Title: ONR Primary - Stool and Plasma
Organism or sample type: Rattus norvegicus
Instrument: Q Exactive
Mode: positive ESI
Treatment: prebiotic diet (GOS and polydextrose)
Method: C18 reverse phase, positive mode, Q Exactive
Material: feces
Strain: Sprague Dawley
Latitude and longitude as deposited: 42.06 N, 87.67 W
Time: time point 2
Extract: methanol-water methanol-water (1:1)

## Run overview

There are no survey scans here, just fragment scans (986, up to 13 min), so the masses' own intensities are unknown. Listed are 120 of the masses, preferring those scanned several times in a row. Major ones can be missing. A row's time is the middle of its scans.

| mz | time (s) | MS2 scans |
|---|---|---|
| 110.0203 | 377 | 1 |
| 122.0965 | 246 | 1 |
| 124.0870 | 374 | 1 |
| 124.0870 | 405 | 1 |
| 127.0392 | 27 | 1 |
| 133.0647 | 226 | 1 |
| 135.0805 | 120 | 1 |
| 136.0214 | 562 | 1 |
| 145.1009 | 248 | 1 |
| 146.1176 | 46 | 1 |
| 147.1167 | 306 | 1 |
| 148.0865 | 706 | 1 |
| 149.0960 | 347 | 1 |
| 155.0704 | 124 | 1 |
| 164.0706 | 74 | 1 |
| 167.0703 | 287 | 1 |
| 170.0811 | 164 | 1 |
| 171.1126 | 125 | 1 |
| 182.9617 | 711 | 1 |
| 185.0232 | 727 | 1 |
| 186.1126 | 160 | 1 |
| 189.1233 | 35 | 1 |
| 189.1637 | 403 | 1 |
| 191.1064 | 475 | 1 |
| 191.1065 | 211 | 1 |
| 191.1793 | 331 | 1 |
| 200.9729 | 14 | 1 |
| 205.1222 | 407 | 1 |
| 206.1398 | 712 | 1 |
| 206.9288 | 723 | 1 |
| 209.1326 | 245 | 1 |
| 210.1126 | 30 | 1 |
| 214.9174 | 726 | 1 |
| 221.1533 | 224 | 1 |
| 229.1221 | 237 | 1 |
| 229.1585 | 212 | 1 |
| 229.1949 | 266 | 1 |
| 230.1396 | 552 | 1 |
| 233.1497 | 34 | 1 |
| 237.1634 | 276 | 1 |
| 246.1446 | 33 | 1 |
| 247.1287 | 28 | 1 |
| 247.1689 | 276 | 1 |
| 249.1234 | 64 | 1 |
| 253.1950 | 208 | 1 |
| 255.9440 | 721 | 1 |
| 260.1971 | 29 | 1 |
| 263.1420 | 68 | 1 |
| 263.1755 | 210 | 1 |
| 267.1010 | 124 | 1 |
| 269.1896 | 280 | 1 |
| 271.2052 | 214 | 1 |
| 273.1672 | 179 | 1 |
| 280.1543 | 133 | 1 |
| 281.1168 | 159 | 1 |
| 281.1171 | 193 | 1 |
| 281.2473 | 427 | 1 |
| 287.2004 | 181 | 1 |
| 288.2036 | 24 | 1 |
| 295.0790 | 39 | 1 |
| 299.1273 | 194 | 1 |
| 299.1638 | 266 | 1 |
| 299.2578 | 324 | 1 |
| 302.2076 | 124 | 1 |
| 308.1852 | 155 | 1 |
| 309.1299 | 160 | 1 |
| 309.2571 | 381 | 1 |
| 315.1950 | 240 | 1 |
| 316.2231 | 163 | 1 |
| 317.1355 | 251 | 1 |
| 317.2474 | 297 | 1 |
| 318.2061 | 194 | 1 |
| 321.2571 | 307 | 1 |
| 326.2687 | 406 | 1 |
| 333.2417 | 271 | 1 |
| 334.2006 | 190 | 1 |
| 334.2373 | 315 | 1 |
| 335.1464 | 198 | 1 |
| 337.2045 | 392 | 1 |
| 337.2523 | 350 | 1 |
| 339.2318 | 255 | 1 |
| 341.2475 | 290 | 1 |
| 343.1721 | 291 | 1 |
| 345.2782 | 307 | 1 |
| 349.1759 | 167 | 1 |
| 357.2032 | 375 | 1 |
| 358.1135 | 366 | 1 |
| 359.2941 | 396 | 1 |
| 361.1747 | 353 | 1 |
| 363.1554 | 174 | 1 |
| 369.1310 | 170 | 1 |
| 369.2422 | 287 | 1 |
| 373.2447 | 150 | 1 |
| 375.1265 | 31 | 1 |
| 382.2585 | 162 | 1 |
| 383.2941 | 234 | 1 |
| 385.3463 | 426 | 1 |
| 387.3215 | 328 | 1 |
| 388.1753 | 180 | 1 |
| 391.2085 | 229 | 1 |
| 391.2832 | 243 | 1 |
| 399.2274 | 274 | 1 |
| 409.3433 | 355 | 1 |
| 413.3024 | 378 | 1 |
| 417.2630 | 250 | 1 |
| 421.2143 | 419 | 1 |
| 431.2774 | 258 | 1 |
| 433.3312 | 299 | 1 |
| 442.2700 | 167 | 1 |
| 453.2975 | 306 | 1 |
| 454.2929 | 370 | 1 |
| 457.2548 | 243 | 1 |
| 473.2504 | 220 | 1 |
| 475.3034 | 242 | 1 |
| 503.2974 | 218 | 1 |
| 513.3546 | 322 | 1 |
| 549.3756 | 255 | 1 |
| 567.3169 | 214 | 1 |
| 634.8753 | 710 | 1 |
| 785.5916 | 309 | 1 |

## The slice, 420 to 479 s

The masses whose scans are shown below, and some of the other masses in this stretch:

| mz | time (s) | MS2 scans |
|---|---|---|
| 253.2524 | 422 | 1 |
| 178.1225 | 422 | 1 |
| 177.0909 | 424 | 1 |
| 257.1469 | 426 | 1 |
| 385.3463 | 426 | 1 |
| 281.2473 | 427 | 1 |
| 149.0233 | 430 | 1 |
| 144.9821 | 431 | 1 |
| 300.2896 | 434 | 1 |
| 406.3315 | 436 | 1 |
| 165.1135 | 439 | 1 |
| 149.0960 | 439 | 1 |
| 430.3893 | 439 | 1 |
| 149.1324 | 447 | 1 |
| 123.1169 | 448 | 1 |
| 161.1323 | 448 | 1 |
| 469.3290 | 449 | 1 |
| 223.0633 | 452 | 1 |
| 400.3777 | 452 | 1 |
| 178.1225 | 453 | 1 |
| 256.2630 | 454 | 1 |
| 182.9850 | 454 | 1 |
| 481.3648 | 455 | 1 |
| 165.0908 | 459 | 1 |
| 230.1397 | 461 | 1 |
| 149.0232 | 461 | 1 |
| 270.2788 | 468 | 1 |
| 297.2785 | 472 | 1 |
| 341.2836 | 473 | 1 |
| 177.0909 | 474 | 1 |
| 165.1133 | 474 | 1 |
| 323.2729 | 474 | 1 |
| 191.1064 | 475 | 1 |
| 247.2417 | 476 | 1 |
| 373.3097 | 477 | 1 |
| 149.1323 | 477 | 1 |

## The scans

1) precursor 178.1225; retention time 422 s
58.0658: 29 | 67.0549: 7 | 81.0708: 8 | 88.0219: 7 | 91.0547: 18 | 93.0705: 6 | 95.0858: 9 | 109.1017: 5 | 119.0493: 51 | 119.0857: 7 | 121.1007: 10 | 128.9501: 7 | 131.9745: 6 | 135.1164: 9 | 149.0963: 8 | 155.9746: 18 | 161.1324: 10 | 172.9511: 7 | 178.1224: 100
Likely formula C11H16NO ([M]+, ion C11H16NO+).
Ranked candidates for C11H16NO [M]+:
- (2-formylphenyl)methyl-trimethylazanium, C[N+](C)(C)Cc1ccccc1C=O 0.35
- trimethyl(phenacyl)azanium, C[N+](C)(C)CC(=O)c1ccccc1 0.14
- (3-formylphenyl)methyl-trimethylazanium, C[N+](C)(C)Cc1cccc(C=O)c1 0.12
- (4-formylphenyl)methyl-trimethylazanium, C[N+](C)(C)Cc1ccc(C=O)cc1 0.10
- something else 0.29
Peak assignments:
- 58.0658 C3H8N+ (loss of C8H8O)
- 67.0549 C5H7+ (loss of C6H9NO)
- 81.0708 C6H9+ (loss of C5H7NO)
- 91.0547 C7H7+ (loss of C4H9NO)
- 93.0705 C7H9+ (loss of C4H7NO)
- 95.0858 C7H11+ (loss of C4H5NO)
- 109.1017 C8H13+ (loss of C3H3NO)
- 119.0493 C8H7O+ (loss of C3H9N)
- 119.0857 C9H11+ (loss of C2H5NO)
- 121.1007 C9H13+ (loss of C2H3NO)
- 135.1164 C10H15+ (loss of HNCO)
- 149.0963 C10H13O+ (loss of CH3N)
- 178.1224 C11H16NO+ precursor

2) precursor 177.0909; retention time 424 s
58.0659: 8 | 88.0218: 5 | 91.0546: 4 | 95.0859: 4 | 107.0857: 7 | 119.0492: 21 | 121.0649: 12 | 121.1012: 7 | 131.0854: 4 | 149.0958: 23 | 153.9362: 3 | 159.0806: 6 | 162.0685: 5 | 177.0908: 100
Likely formula C11H12O2 ([M+H]+, ion C11H13O2+).
Peak assignments:
- 91.0546 C7H7+ (loss of C4H6O2)
- 95.0859 C7H11+ (loss of C4H2O2)
- 107.0857 C8H11+ (loss of C3H2O2)
- 119.0492 C8H7O+ (loss of C3H6O)
- 121.0649 C8H9O+ (loss of C3H4O)
- 121.1012 C9H13+ (loss of C2O2)
- 131.0854 C10H11+ (loss of CH2O2)
- 149.0958 C10H13O+ (loss of CO)
- 159.0806 C11H11O+ (loss of H2O)
- 162.0685 C10H10O2+•
- 177.0908 C11H13O2+ precursor

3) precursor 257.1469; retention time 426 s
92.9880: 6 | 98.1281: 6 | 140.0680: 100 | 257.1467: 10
Tentative composition C10H22N2NaO4+. Likely class: Carboxylic acids and derivatives.
Peak assignments:
- 140.0680 C5H11NNaO2+ (loss of C5H11NO2)
- 257.1467 C10H22N2NaO4+ precursor

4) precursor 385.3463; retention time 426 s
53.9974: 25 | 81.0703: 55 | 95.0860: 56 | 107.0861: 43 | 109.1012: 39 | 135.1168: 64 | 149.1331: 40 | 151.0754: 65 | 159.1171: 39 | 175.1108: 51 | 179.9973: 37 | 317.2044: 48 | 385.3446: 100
Tentative composition C27H45O+. Likely class: Steroids and steroid derivatives.
Ranked candidates:
- Cholestane-3,5,6-triol, CC(C)CCCC(C)C1CCC2C3CC(O)C4(O)CC(O)CCC4(C)C3CCC12C as [M+H-2H2O]+ 0.22
- 4-nitrobenzylamine, CC(C)C(=O)CCC(C)C1CCC2C3CCC4=CCCCC4(C)C3CCC12C as [M+H]+ 0.05
- 20S-Hydroxycholesterol, CC(C)CCCC(C)(O)C1CCC2C3CC=C4CC(O)CCC4(C)C3CCC21C as [M+H-H2O]+ 0.04
- something else 0.69
Peak assignments:
- 81.0703 C6H9+
- 95.0860 C7H11+
- 107.0861 C8H11+
- 109.1012 C8H13+
- 135.1168 C10H15+
- 149.1331 C11H17+
- 159.1171 C12H15+
- 385.3446 C27H45O+ precursor

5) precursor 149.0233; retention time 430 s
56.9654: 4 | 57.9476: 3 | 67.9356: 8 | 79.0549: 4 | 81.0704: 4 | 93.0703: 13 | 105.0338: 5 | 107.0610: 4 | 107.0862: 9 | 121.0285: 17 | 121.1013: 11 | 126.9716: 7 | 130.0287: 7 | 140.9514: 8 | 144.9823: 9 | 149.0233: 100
Tentative composition C8H5O3+.

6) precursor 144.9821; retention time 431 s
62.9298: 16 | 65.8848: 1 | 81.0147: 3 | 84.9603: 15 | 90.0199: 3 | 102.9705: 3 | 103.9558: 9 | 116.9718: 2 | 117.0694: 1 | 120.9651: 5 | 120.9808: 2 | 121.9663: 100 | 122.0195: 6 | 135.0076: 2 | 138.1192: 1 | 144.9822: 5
Likely iron adduct ion: FeC3H7NO2+.

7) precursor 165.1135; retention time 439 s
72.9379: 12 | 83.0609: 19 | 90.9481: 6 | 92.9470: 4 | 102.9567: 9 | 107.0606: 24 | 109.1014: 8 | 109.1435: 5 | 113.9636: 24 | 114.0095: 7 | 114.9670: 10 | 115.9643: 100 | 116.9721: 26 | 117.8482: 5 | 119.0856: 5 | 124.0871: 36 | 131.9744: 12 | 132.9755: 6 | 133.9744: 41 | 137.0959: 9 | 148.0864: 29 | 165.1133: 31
Tentative composition C8H13N4+. Some main peaks are unassigned, so the spectrum may be mixed.

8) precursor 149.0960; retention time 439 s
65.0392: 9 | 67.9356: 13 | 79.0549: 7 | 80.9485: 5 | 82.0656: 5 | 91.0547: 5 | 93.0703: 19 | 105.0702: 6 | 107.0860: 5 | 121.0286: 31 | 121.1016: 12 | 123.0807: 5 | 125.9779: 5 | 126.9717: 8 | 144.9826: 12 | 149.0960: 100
The ion is C10H13O+.

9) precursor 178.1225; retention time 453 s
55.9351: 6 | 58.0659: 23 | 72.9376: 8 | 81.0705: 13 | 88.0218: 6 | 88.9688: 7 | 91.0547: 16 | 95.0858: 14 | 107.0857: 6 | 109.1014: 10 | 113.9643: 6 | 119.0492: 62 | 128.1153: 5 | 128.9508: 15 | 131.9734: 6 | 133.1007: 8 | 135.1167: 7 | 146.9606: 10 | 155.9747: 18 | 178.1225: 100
Likely formula C11H16NO ([M]+, ion C11H16NO+).
Ranked candidates for C11H16NO [M]+:
- (2-formylphenyl)methyl-trimethylazanium, C[N+](C)(C)Cc1ccccc1C=O 0.35
- trimethyl(phenacyl)azanium, C[N+](C)(C)CC(=O)c1ccccc1 0.14
- (3-formylphenyl)methyl-trimethylazanium, C[N+](C)(C)Cc1cccc(C=O)c1 0.12
- (4-formylphenyl)methyl-trimethylazanium, C[N+](C)(C)Cc1ccc(C=O)cc1 0.10
- something else 0.29
Peak assignments:
- 58.0659 C3H8N+ (loss of C8H8O)
- 81.0705 C6H9+ (loss of C5H7NO)
- 91.0547 C7H7+ (loss of C4H9NO)
- 95.0858 C7H11+ (loss of C4H5NO)
- 107.0857 C8H11+ (loss of C3H5NO)
- 109.1014 C8H13+ (loss of C3H3NO)
- 119.0492 C8H7O+ (loss of C3H9N)
- 133.1007 C10H13+ (loss of CH3NO)
- 135.1167 C10H15+ (loss of HNCO)
- 178.1225 C11H16NO+ precursor

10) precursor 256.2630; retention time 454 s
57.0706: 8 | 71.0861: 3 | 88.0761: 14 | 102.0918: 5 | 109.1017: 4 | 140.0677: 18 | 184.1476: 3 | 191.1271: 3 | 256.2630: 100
Palmitamide, CCCCCCCCCCCCCCCC(N)=O or a close isomer (C16H33NO, [M+H]+). Likely class: Fatty Acyls.
Peak assignments:
- 57.0706 C4H9+ (loss of C12H25NO)
- 71.0861 C5H11+ (loss of C11H23NO)
- 88.0761 C4H10NO+ (loss of C12H24)
- 102.0918 C5H12NO+ (loss of C11H22)
- 109.1017 C8H13+
- 256.2630 C16H34NO+ precursor

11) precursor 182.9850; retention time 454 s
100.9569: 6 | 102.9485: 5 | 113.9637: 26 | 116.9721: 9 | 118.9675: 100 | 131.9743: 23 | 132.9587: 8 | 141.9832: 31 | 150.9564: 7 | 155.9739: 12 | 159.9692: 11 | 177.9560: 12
Likely inorganic or metal-containing ion.

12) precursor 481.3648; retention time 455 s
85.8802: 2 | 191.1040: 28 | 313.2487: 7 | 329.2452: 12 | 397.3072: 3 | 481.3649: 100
Likely formula C30H50O3 ([M+Na]+, ion C30H50NaO3+).
Peak assignments:
- 191.1040 C10H16NaO2+
- 329.2452 C20H34NaO2+ (loss of C10H16O)
- 397.3072 C25H42NaO2+ (loss of C5H8O)
- 481.3649 C30H50NaO3+ precursor

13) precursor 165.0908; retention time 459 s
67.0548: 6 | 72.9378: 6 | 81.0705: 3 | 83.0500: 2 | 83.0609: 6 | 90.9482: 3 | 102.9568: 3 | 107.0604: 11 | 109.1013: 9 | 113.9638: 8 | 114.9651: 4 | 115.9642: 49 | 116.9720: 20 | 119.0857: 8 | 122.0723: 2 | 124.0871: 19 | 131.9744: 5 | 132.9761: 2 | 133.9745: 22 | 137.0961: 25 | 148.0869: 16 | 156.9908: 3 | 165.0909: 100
Tentative composition C10H13O2+.

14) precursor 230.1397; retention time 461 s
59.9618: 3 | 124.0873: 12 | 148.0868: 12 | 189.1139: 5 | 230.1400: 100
Tentative composition C12H16N5+.
Peak assignments:
- 124.0873 C6H10N3+ (loss of C6H6N2)
- 148.0868 C8H10N3+ (loss of C4H6N2)
- 189.1139 C10H13N4+ (loss of C2H3N)
- 230.1400 C12H16N5+ precursor

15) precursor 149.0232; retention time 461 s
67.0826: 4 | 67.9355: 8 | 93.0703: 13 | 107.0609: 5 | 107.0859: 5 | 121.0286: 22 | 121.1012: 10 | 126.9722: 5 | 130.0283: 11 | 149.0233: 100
Tentative composition C8H5O3+.

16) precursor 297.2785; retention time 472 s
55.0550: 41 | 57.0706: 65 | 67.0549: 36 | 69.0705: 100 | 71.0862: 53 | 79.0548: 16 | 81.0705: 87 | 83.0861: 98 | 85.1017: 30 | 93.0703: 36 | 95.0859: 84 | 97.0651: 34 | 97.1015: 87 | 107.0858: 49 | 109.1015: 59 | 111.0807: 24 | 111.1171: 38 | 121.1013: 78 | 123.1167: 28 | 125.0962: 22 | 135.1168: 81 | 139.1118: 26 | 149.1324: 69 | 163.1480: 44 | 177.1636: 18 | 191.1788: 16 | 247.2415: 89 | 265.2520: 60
A weak lead: FA 18:1 methyl ester, C19H36O2, [M+H]+.
Peak assignments:
- 55.0550 C4H7+
- 57.0706 C4H9+
- 67.0549 C5H7+
- 69.0705 C5H9+
- 71.0862 C5H11+
- 79.0548 C6H7+
- 81.0705 C6H9+
- 83.0861 C6H11+
- 85.1017 C6H13+
- 93.0703 C7H9+
- 95.0859 C7H11+
- 97.0651 C6H9O+
- 97.1015 C7H13+
- 107.0858 C8H11+
- 109.1015 C8H13+ (loss of C11H24O2)
- 111.0807 C7H11O+ (loss of C12H26O)
- 111.1171 C8H15+ (loss of C11H22O2)
- 121.1013 C9H13+
- 123.1167 C9H15+ (loss of C10H22O2)
- 125.0962 C8H13O+ (loss of C11H24O)
- 135.1168 C10H15+
- 139.1118 C9H15O+ (loss of C10H22O)
- 149.1324 C11H17+
- 163.1480 C12H19+
- 247.2415 C18H31+
- 265.2520 C18H33O+ (loss of CH4O)

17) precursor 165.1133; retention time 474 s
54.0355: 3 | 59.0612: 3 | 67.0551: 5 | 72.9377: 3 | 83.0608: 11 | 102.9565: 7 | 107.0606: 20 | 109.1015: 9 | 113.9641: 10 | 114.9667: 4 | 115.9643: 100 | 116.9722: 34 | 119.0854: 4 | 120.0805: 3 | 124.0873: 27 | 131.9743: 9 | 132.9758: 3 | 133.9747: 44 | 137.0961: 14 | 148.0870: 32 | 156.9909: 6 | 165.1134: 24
Tentative composition C8H13N4+. Some main peaks are unassigned, so the spectrum may be mixed.

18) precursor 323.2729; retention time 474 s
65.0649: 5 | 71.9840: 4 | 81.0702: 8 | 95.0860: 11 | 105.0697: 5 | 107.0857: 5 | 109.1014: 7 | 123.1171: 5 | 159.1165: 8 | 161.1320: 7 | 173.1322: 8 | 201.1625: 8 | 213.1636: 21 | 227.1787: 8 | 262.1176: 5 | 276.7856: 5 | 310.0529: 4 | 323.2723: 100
Tentative composition C24H35+.
Ranked candidates for C24H34 [M+H]+:
- C=C1C=C2CCC3C(=CCC4(C)C(C(=C)CC)CCC34)C2(C)CC1 0.08
- CC(C)=CC=CC=C(C)C=CC=C(C)C=CC1=C(C)CCCC1C 0.04
- something else 0.88
Peak assignments:
- 81.0702 C6H9+
- 95.0860 C7H11+
- 105.0697 C8H9+
- 107.0857 C8H11+
- 109.1014 C8H13+
- 123.1171 C9H15+
- 159.1165 C12H15+ (loss of C12H20)
- 161.1320 C12H17+ (loss of C12H18)
- 173.1322 C13H17+ (loss of C11H18)
- 213.1636 C16H21+ (loss of C8H14)
- 227.1787 C17H23+ (loss of C7H12)
- 323.2723 C24H35+ precursor

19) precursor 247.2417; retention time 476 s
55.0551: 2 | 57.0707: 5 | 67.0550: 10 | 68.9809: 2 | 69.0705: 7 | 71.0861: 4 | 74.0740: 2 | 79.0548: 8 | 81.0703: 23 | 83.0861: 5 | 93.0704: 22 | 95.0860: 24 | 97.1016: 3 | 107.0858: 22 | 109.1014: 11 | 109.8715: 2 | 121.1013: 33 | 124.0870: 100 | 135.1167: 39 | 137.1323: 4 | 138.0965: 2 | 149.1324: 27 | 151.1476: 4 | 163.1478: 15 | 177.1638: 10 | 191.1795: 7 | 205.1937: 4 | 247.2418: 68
The ion is C18H31+.
Ranked candidates:
- octadeca-7,9,12-trien-6-ol, CCCCCC=CCC=CC=CC(O)CCCCC as [M+H-H2O]+ 0.16
- octadeca-9,12,15-trien-8-ol, CCC=CCC=CCC=CC(O)CCCCCCC as [M+H-H2O]+ 0.08
- octadeca-3,6,9,12-tetraene, CCC=CCC=CCC=CCC=CCCCCC as [M+H]+ 0.06
- something else 0.70
Peak assignments:
- 57.0707 C4H9+ (loss of C14H22)
- 67.0550 C5H7+ (loss of C13H24)
- 69.0705 C5H9+ (loss of C13H22)
- 71.0861 C5H11+ (loss of C13H20)
- 79.0548 C6H7+ (loss of C12H24)
- 81.0703 C6H9+ (loss of C12H22)
- 83.0861 C6H11+ (loss of C12H20)
- 93.0704 C7H9+ (loss of C11H22)
- 95.0860 C7H11+ (loss of C11H20)
- 107.0858 C8H11+ (loss of C10H20)
- 109.1014 C8H13+ (loss of C10H18)
- 121.1013 C9H13+ (loss of C9H18)
- 135.1167 C10H15+ (loss of C8H16)
- 137.1323 C10H17+ (loss of C8H14)
- 149.1324 C11H17+ (loss of C7H14)
- 163.1478 C12H19+ (loss of C6H12)
- 177.1638 C13H21+ (loss of C5H10)
- 191.1795 C14H23+ (loss of C4H8)
- 247.2418 C18H31+ precursor

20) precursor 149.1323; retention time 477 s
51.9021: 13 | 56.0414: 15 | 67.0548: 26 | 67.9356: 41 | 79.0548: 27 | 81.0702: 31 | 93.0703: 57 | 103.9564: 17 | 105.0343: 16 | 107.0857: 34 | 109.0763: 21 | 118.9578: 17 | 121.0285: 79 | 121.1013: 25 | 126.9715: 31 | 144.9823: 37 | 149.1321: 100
Tentative composition C11H17+.

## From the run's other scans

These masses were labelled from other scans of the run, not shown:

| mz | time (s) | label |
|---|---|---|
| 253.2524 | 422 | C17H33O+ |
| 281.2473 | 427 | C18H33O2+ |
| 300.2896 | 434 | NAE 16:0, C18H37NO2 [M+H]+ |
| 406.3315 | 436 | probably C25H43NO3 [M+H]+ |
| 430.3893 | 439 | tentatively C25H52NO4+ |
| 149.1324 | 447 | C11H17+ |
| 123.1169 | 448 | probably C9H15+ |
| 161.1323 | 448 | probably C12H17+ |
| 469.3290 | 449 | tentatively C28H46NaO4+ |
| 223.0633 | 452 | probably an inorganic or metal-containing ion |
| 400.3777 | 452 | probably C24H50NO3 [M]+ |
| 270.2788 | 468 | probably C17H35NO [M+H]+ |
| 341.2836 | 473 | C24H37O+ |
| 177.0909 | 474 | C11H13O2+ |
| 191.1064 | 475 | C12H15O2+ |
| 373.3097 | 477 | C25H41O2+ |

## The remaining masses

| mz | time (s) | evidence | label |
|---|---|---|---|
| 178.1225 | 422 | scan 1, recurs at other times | probably C11H16NO [M]+ (perhaps background, or a peak's tail) |
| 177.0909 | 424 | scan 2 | probably C11H12O2 [M+H]+ |
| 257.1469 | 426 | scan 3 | tentatively C10H22N2NaO4+ |
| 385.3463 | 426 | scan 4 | tentatively C27H45O+ |
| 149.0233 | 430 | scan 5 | tentatively C8H5O3+ |
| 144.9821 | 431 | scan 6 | probably an iron adduct ion |
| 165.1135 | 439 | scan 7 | tentatively C8H13N4+ (the spectrum may be mixed) |
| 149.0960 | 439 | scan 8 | probably C10H13O+ |
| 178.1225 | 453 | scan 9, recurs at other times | probably C11H16NO [M]+ (perhaps background, or a peak's tail) |
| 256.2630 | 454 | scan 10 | Palmitamide or an isomer, C16H33NO [M+H]+, usually a lab contaminant |
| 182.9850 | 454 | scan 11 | probably an inorganic or metal-containing ion |
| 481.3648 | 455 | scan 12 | probably C30H50O3 [M+Na]+ |
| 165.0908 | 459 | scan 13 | tentatively C10H13O2+ |
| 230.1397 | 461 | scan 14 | tentatively C12H16N5+ |
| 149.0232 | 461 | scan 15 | tentatively C8H5O3+ |
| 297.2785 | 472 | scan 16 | tentatively FA 18:1 methyl ester, C19H36O2 [M+H]+ |
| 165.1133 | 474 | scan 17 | tentatively C8H13N4+ (the spectrum may be mixed) |
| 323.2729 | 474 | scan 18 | tentatively C24H35+ |
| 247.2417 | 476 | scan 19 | C18H31+ |
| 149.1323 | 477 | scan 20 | tentatively C11H17+ |